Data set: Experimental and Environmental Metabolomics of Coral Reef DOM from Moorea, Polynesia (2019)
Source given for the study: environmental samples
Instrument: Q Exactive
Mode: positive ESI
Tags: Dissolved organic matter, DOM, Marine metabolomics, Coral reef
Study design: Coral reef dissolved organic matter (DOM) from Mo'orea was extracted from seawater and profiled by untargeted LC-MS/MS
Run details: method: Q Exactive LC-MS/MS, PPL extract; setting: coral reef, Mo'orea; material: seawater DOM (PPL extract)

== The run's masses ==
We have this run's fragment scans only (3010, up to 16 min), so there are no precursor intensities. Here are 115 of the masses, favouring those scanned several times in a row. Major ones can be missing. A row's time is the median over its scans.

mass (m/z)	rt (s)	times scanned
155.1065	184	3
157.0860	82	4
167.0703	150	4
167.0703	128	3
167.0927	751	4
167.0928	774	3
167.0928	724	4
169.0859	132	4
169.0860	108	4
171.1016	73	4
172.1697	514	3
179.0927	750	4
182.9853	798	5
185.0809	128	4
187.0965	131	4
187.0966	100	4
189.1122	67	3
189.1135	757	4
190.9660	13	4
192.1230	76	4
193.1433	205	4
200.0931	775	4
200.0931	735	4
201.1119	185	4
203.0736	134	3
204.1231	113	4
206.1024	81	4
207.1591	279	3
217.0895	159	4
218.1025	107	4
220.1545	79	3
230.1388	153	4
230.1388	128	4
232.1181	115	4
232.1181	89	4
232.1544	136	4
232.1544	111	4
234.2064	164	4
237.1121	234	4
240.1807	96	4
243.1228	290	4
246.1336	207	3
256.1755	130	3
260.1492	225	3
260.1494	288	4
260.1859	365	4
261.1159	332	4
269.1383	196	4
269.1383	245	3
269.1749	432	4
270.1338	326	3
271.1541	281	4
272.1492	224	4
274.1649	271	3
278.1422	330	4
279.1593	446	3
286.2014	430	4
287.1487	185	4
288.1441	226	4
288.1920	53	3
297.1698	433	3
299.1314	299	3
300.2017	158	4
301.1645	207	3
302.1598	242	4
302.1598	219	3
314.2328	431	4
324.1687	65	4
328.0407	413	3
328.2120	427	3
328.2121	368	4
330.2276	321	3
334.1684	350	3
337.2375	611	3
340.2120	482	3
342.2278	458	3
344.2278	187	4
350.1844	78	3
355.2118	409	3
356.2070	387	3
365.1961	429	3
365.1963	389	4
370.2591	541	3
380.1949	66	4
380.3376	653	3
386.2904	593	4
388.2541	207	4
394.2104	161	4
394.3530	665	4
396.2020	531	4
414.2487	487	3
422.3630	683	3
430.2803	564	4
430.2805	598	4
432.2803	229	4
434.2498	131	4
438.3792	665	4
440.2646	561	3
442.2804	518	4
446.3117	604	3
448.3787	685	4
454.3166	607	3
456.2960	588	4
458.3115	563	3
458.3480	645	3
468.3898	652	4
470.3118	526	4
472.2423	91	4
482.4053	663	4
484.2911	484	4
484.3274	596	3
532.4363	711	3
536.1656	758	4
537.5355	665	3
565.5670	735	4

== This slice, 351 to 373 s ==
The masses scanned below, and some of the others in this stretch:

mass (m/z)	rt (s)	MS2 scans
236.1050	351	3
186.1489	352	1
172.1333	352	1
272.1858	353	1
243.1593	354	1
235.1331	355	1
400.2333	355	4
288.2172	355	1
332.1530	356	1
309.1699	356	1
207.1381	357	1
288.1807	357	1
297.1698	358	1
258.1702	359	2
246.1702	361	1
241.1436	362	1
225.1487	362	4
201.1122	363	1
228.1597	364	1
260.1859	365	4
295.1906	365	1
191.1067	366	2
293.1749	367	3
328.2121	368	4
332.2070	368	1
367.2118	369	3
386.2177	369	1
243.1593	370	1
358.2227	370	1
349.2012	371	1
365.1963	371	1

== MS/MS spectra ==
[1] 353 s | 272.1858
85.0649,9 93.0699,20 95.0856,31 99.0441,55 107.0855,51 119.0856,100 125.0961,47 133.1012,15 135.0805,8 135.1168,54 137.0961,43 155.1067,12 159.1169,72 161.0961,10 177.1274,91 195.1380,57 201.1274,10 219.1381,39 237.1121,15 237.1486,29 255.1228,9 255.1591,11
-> Composition C14H26NO4+; not identified further. (p = 1.00).
Peak assignments: 255.1591 C14H23O4+; 237.1486 C14H21O3+; 219.1381 C14H19O2+; 201.1274 C14H17O+; 195.1380 C12H19O2+; 177.1274 C12H17O+; 161.0961 C11H13O+; 159.1169 C12H15+; 155.1067 C9H15O2+; 137.0961 C9H13O+; 135.1168 C10H15+; 125.0961 C8H13O+; 119.0856 C9H11+; 107.0855 C8H11+; 99.0441 C5H7O2+; 95.0856 C7H11+; 93.0699 C7H9+; 85.0649 C5H9O+

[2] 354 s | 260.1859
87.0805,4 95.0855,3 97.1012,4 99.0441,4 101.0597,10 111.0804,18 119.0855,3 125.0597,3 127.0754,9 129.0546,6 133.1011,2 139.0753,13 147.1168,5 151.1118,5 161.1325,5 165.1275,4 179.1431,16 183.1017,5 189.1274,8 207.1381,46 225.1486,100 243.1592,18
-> Likely formula C13H22O4 ([M+NH4]+, ion C13H26NO4+). (p = 0.99).
Peak assignments: 243.1592 C13H23O4+; 225.1486 C13H21O3+; 207.1381 C13H19O2+; 189.1274 C13H17O+; 183.1017 C10H15O3+; 179.1431 C12H19O+; 165.1275 C11H17O+; 161.1325 C12H17+; 151.1118 C10H15O+; 147.1168 C11H15+; 139.0753 C8H11O2+; 129.0546 C6H9O3+; 127.0754 C7H11O2+; 111.0804 C7H11O+; 101.0597 C5H9O2+; 99.0441 C5H7O2+

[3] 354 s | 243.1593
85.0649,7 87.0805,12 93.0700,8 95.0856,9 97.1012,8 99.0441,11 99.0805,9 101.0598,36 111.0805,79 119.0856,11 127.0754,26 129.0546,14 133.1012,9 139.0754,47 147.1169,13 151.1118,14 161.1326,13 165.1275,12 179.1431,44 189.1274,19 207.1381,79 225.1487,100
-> Composition C13H23O4+; not identified further. (p = 0.99).
Peak assignments: 225.1487 C13H21O3+; 207.1381 C13H19O2+; 189.1274 C13H17O+; 179.1431 C12H19O+; 165.1275 C11H17O+; 161.1326 C12H17+; 151.1118 C10H15O+; 147.1169 C11H15+; 139.0754 C8H11O2+; 129.0546 C6H9O3+; 127.0754 C7H11O2+; 119.0856 C9H11+; 111.0805 C7H11O+; 101.0598 C5H9O2+; 99.0805 C6H11O+; 99.0441 C5H7O2+; 97.1012 C7H13+; 95.0856 C7H11+; 93.0700 C7H9+; 87.0805 C5H11O+; 85.0649 C5H9O+

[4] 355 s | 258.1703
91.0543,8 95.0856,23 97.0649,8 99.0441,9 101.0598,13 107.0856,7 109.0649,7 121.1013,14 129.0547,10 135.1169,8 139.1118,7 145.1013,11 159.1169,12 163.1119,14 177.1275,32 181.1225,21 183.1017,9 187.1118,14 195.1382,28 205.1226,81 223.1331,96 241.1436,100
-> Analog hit: Isolactarorufin | CC1(C)CC2C(C1)C(C)(O)C13CC1(COC3=O)C2O | [M+NH4]+ | delta -26.0157 | -C2H2. Formula C13H20O4, [M+NH4]+. The formula is firmer than the structure.
Peak assignments: 241.1436 C13H21O4+; 223.1331 C13H19O3+; 205.1226 C13H17O2+; 195.1382 C12H19O2+; 187.1118 C13H15O+; 177.1275 C12H17O+; 163.1119 C11H15O+; 159.1169 C12H15+; 145.1013 C11H13+; 135.1169 C10H15+; 109.0649 C7H9O+; 107.0856 C8H11+; 95.0856 C7H11+; 91.0543 C7H7+

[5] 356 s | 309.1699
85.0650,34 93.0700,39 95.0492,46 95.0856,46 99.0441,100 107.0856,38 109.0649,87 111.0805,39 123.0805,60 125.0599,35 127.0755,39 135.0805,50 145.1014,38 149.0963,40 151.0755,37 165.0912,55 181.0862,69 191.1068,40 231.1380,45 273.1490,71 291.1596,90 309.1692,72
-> Composition C17H25O5+; not identified further. (p = 1.00).
Peak assignments: 309.1692 precursor; 291.1596 C17H23O4+; 273.1490 C17H21O3+; 231.1380 C15H19O2+; 191.1068 C12H15O2+; 181.0862 C10H13O3+; 151.0755 C9H11O2+; 145.1014 C11H13+; 127.0755 C7H11O2+; 111.0805 C7H11O+; 109.0649 C7H9O+; 107.0856 C8H11+; 99.0441 C5H7O2+; 95.0856 C7H11+; 95.0492 C6H7O+; 93.0700 C7H9+; 85.0650 C5H9O+

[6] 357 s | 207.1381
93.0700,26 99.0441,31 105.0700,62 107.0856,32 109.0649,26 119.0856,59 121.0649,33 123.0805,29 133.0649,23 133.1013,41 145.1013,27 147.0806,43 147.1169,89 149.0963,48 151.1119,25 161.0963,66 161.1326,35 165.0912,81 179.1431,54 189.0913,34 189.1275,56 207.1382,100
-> Composition C13H19O2+; not identified further. (p = 1.00).
Peak assignments: 207.1382 precursor; 189.1275 C13H17O+; 179.1431 C12H19O+; 161.1326 C12H17+; 161.0963 C11H13O+; 151.1119 C10H15O+; 147.1169 C11H15+; 147.0806 C10H11O+; 145.1013 C11H13+; 133.0649 C9H9O+; 121.0649 C8H9O+; 119.0856 C9H11+; 109.0649 C7H9O+; 107.0856 C8H11+; 105.0700 C8H9+; 99.0441 C5H7O2+; 93.0700 C7H9+

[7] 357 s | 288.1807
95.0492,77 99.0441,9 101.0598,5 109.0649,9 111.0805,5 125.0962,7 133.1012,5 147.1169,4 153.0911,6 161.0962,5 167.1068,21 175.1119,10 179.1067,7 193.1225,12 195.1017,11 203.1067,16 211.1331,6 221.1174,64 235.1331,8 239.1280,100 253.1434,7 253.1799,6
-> Composition C14H26NO5+; not identified further. (p = 1.00).
Peak assignments: 253.1434 C14H21O4+; 239.1280 C13H19O4+; 235.1331 C14H19O3+; 221.1174 C13H17O3+; 211.1331 C12H19O3+; 203.1067 C13H15O2+; 195.1017 C11H15O3+; 193.1225 C12H17O2+; 179.1067 C11H15O2+; 175.1119 C12H15O+; 161.0962 C11H13O+; 153.0911 C9H13O2+; 147.1169 C11H15+; 125.0962 C8H13O+; 111.0805 C7H11O+; 109.0649 C7H9O+; 101.0598 C5H9O2+; 99.0441 C5H7O2+; 95.0492 C6H7O+

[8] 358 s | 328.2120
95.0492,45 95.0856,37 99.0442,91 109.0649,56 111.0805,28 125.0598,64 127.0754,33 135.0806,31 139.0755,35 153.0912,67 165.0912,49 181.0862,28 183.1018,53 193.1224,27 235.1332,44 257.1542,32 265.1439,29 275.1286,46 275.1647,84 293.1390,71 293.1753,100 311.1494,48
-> Likely formula C17H26O5 ([M+NH4]+, ion C17H30NO5+). (p = 0.98).
Peak assignments: 293.1753 C17H25O4+; 275.1647 C17H23O3+; 265.1439 C15H21O4+; 257.1542 C17H21O2+; 235.1332 C14H19O3+; 193.1224 C12H17O2+; 183.1018 C10H15O3+; 181.0862 C10H13O3+; 153.0912 C9H13O2+; 139.0755 C8H11O2+; 127.0754 C7H11O2+; 111.0805 C7H11O+; 109.0649 C7H9O+; 99.0442 C5H7O2+; 95.0856 C7H11+; 95.0492 C6H7O+

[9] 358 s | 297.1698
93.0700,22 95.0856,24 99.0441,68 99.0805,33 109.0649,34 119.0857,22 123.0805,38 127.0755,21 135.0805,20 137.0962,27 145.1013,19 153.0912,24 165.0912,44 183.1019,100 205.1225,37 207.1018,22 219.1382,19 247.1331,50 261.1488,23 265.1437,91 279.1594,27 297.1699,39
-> Composition C16H25O5+; not identified further. (p = 0.99).
Peak assignments: 297.1699 precursor; 279.1594 C16H23O4+; 265.1437 C15H21O4+; 261.1488 C16H21O3+; 247.1331 C15H19O3+; 219.1382 C14H19O2+; 207.1018 C12H15O3+; 205.1225 C13H17O2+; 183.1019 C10H15O3+; 153.0912 C9H13O2+; 145.1013 C11H13+; 137.0962 C9H13O+; 127.0755 C7H11O2+; 119.0857 C9H11+; 109.0649 C7H9O+; 99.0805 C6H11O+; 99.0441 C5H7O2+; 95.0856 C7H11+; 93.0700 C7H9+

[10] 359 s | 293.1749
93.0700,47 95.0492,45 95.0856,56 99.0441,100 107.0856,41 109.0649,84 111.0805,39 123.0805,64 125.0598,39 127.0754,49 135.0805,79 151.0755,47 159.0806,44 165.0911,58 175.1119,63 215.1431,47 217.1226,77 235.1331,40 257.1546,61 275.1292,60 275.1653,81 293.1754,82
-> Composition C17H25O4+; not identified further. (p = 1.00).
Peak assignments: 293.1754 precursor; 275.1653 C17H23O3+; 257.1546 C17H21O2+; 235.1331 C14H19O3+; 217.1226 C14H17O2+; 215.1431 C15H19O+; 175.1119 C12H15O+; 159.0806 C11H11O+; 151.0755 C9H11O2+; 127.0754 C7H11O2+; 111.0805 C7H11O+; 109.0649 C7H9O+; 107.0856 C8H11+; 99.0441 C5H7O2+; 95.0856 C7H11+; 95.0492 C6H7O+; 93.0700 C7H9+

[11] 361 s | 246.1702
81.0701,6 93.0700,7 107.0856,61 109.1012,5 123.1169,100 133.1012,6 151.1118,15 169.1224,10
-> Composition C12H24NO4+; not identified further. (p = 1.00).
Peak assignments: 169.1224 C10H17O2+; 151.1118 C10H15O+; 123.1169 C9H15+; 109.1012 C8H13+; 107.0856 C8H11+; 93.0700 C7H9+; 81.0701 C6H9+

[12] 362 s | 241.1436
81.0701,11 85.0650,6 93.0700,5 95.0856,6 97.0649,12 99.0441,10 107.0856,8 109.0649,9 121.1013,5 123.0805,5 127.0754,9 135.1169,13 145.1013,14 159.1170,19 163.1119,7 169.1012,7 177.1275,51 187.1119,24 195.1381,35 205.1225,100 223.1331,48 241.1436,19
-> Elutes with scan 4, and together they fit one molecule, C13H20O4, as [M+NH4]+ there and [M+H]+ here. That would make the ion C13H21O4+.
Peak assignments: 241.1436 precursor; 223.1331 C13H19O3+; 205.1225 C13H17O2+; 195.1381 C12H19O2+; 187.1119 C13H15O+; 177.1275 C12H17O+; 169.1012 C13H13+; 163.1119 C11H15O+; 159.1170 C12H15+; 145.1013 C11H13+; 135.1169 C10H15+; 127.0754 C7H11O2+; 109.0649 C7H9O+; 107.0856 C8H11+; 99.0441 C5H7O2+; 97.0649 C6H9O+; 95.0856 C7H11+; 93.0700 C7H9+; 85.0650 C5H9O+; 81.0701 C6H9+

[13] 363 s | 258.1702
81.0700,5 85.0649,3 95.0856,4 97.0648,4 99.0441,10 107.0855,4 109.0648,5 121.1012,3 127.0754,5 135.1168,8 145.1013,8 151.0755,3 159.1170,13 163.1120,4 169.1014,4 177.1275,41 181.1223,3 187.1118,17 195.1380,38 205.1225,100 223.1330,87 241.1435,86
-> Likely formula C13H20O4 ([M+NH4]+, ion C13H24NO4+). (p = 0.98).
Peak assignments: 241.1435 C13H21O4+; 223.1330 C13H19O3+; 205.1225 C13H17O2+; 195.1380 C12H19O2+; 187.1118 C13H15O+; 177.1275 C12H17O+; 159.1170 C12H15+; 145.1013 C11H13+; 135.1168 C10H15+; 127.0754 C7H11O2+; 109.0648 C7H9O+; 107.0855 C8H11+; 99.0441 C5H7O2+; 97.0648 C6H9O+; 81.0700 C6H9+

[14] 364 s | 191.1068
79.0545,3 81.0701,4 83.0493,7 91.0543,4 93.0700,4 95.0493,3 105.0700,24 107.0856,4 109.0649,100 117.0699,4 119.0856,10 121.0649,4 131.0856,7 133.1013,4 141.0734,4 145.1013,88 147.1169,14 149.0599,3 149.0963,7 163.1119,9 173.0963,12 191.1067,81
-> Composition C12H15O2+; not identified further. (p = 1.00).
Peak assignments: 191.1067 precursor; 173.0963 C12H13O+; 163.1119 C11H15O+; 147.1169 C11H15+; 145.1013 C11H13+; 131.0856 C10H11+; 119.0856 C9H11+; 117.0699 C9H9+; 109.0649 C7H9O+; 107.0856 C8H11+; 105.0700 C8H9+; 83.0493 C5H7O+; 81.0701 C6H9+

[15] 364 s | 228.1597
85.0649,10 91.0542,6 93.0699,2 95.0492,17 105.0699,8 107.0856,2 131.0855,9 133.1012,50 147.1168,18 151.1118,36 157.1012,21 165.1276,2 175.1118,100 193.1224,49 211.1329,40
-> Level 3: related to the [M+NH4]+ ion of Isolactarorufin, CC1(C)CC2C(C1)C(C)(O)C13CC1(COC3=O)C2O, with -C3H4O (-56.0262 Da). So [M+NH4]+ of C12H18O3. The scaffold is a hypothesis.
Peak assignments: 211.1329 C12H19O3+; 193.1224 C12H17O2+; 175.1118 C12H15O+; 165.1276 C11H17O+; 157.1012 C12H13+; 147.1168 C11H15+; 131.0855 C10H11+; 107.0856 C8H11+; 105.0699 C8H9+; 95.0492 C6H7O+; 93.0699 C7H9+; 91.0542 C7H7+

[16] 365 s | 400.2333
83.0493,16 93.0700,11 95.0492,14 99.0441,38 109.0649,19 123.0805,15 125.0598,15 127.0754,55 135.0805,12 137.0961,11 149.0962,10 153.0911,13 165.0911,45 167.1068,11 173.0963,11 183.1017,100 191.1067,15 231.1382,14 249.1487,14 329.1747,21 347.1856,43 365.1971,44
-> Likely formula C20H30O7 ([M+NH4]+, ion C20H34NO7+). (p = 0.97).
Peak assignments: 365.1971 C20H29O6+; 347.1856 C20H27O5+; 329.1747 C20H25O4+; 249.1487 C15H21O3+; 191.1067 C12H15O2+; 183.1017 C10H15O3+; 173.0963 C12H13O+; 153.0911 C9H13O2+; 137.0961 C9H13O+; 127.0754 C7H11O2+; 109.0649 C7H9O+; 99.0441 C5H7O2+; 95.0492 C6H7O+; 93.0700 C7H9+; 83.0493 C5H7O+

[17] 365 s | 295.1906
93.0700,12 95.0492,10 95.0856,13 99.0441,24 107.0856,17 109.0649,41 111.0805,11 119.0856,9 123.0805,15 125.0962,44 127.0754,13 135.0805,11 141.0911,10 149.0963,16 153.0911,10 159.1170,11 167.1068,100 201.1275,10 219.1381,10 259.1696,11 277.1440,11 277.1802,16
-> Likely formula C17H26O4 ([M+H]+, ion C17H27O4+). (p = 0.85).
Peak assignments: 277.1802 C17H25O3+; 259.1696 C17H23O2+; 219.1381 C14H19O2+; 201.1275 C14H17O+; 159.1170 C12H15+; 153.0911 C9H13O2+; 141.0911 C8H13O2+; 127.0754 C7H11O2+; 125.0962 C8H13O+; 119.0856 C9H11+; 111.0805 C7H11O+; 109.0649 C7H9O+; 107.0856 C8H11+; 99.0441 C5H7O2+; 95.0856 C7H11+; 95.0492 C6H7O+; 93.0700 C7H9+

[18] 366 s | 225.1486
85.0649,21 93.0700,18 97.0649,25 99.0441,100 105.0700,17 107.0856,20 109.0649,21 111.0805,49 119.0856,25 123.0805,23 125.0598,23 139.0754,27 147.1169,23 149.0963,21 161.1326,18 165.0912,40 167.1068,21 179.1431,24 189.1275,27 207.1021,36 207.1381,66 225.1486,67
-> Composition C13H21O3+; not identified further. (p = 1.00).
Peak assignments: 225.1486 precursor; 207.1381 C13H19O2+; 189.1275 C13H17O+; 179.1431 C12H19O+; 161.1326 C12H17+; 147.1169 C11H15+; 139.0754 C8H11O2+; 119.0856 C9H11+; 111.0805 C7H11O+; 109.0649 C7H9O+; 107.0856 C8H11+; 105.0700 C8H9+; 99.0441 C5H7O2+; 97.0649 C6H9O+; 93.0700 C7H9+; 85.0649 C5H9O+

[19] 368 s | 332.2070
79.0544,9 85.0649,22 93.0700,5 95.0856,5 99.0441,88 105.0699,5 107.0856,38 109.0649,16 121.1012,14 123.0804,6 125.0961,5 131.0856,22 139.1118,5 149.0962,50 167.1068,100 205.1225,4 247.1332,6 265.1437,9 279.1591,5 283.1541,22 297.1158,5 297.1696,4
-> Composition C16H30NO6+; not identified further. (p = 1.00).
Peak assignments: 297.1696 C16H25O5+; 283.1541 C15H23O5+; 279.1591 C16H23O4+; 265.1437 C15H21O4+; 247.1332 C15H19O3+; 205.1225 C13H17O2+; 139.1118 C9H15O+; 131.0856 C10H11+; 125.0961 C8H13O+; 109.0649 C7H9O+; 107.0856 C8H11+; 105.0699 C8H9+; 99.0441 C5H7O2+; 95.0856 C7H11+; 93.0700 C7H9+; 85.0649 C5H9O+; 79.0544 C6H7+

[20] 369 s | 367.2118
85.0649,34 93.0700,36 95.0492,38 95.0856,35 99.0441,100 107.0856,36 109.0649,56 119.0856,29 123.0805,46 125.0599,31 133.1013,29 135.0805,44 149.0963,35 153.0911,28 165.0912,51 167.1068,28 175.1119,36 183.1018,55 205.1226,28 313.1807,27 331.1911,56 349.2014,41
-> Composition C20H31O6+; not identified further. (p = 0.97).
Peak assignments: 349.2014 C20H29O5+; 331.1911 C20H27O4+; 313.1807 C20H25O3+; 205.1226 C13H17O2+; 183.1018 C10H15O3+; 175.1119 C12H15O+; 153.0911 C9H13O2+; 119.0856 C9H11+; 109.0649 C7H9O+; 107.0856 C8H11+; 99.0441 C5H7O2+; 95.0856 C7H11+; 95.0492 C6H7O+; 93.0700 C7H9+; 85.0649 C5H9O+

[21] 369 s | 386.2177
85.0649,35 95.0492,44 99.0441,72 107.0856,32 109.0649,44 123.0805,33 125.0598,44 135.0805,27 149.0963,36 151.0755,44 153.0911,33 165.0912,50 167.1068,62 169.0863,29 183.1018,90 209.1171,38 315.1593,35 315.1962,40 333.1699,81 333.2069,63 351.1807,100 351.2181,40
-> Likely formula C19H28O7 ([M+NH4]+, ion C19H32NO7+). (p = 0.97).
Peak assignments: 351.1807 C19H27O6+; 333.1699 C19H25O5+; 315.1593 C19H23O4+; 209.1171 C12H17O3+; 183.1018 C10H15O3+; 169.0863 C9H13O3+; 153.0911 C9H13O2+; 151.0755 C9H11O2+; 109.0649 C7H9O+; 107.0856 C8H11+; 99.0441 C5H7O2+; 95.0492 C6H7O+; 85.0649 C5H9O+

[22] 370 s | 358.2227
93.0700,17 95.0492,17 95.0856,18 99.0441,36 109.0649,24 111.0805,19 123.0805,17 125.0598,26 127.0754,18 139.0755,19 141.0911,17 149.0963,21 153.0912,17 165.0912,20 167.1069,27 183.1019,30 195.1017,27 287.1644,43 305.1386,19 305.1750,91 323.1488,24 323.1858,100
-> Likely formula C18H28O6 ([M+NH4]+, ion C18H32NO6+). (p = 0.97).
Peak assignments: 323.1858 C18H27O5+; 305.1750 C18H25O4+; 287.1644 C18H23O3+; 195.1017 C11H15O3+; 183.1019 C10H15O3+; 153.0912 C9H13O2+; 141.0911 C8H13O2+; 139.0755 C8H11O2+; 127.0754 C7H11O2+; 111.0805 C7H11O+; 109.0649 C7H9O+; 99.0441 C5H7O2+; 95.0856 C7H11+; 95.0492 C6H7O+; 93.0700 C7H9+

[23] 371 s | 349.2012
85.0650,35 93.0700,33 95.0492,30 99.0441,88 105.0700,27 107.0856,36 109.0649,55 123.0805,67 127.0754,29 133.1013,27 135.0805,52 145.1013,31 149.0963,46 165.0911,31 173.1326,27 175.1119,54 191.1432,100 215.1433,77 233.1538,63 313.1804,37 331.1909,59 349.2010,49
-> Composition C20H29O5+; not identified further. (p = 1.00).
Peak assignments: 349.2010 precursor; 331.1909 C20H27O4+; 313.1804 C20H25O3+; 233.1538 C15H21O2+; 215.1433 C15H19O+; 191.1432 C13H19O+; 175.1119 C12H15O+; 173.1326 C13H17+; 145.1013 C11H13+; 127.0754 C7H11O2+; 109.0649 C7H9O+; 107.0856 C8H11+; 105.0700 C8H9+; 99.0441 C5H7O2+; 95.0492 C6H7O+; 93.0700 C7H9+; 85.0650 C5H9O+

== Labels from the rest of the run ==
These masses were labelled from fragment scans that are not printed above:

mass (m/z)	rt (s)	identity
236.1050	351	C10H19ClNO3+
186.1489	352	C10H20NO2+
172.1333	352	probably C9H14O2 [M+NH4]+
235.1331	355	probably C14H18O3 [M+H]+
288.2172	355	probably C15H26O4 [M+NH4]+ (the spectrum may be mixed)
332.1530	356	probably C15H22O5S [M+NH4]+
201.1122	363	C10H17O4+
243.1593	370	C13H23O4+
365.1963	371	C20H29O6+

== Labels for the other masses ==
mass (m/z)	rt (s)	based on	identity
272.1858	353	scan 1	C14H26NO4+
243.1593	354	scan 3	C13H23O4+
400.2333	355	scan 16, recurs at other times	probably C20H30O7 [M+NH4]+ (perhaps background, or a peak's tail)
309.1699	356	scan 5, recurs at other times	C17H25O5+ (perhaps background, or a peak's tail)
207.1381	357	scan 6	C13H19O2+
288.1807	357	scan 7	C14H26NO5+
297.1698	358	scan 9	C16H25O5+
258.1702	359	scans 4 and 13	probably C13H20O4 [M+NH4]+
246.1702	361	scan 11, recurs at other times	C12H24NO4+ (perhaps background, or a peak's tail)
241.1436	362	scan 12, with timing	probably [M+H]+ of the molecule that gives 258.1702 (C13H20O4)
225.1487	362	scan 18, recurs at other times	C13H21O3+ (perhaps background, or a peak's tail)
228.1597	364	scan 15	probably C12H18O3 [M+NH4]+
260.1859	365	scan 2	probably C13H22O4 [M+NH4]+
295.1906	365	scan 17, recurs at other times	probably C17H26O4 [M+H]+ (perhaps background, or a peak's tail)
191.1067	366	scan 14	C12H15O2+
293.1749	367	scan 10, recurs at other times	C17H25O4+ (perhaps background, or a peak's tail)
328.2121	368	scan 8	probably C17H26O5 [M+NH4]+
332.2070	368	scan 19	C16H30NO6+
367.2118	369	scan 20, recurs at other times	C20H31O6+ (perhaps background, or a peak's tail)
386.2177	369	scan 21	probably C19H28O7 [M+NH4]+
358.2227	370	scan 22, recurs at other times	probably C18H28O6 [M+NH4]+ (perhaps background, or a peak's tail)
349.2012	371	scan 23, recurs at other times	C20H29O5+ (perhaps background, or a peak's tail)

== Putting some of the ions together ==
- At 359 s, 2 masses probably come from one molecule, C13H20O4: 258.1702 [M+NH4]+ and 241.1436 [M+H]+.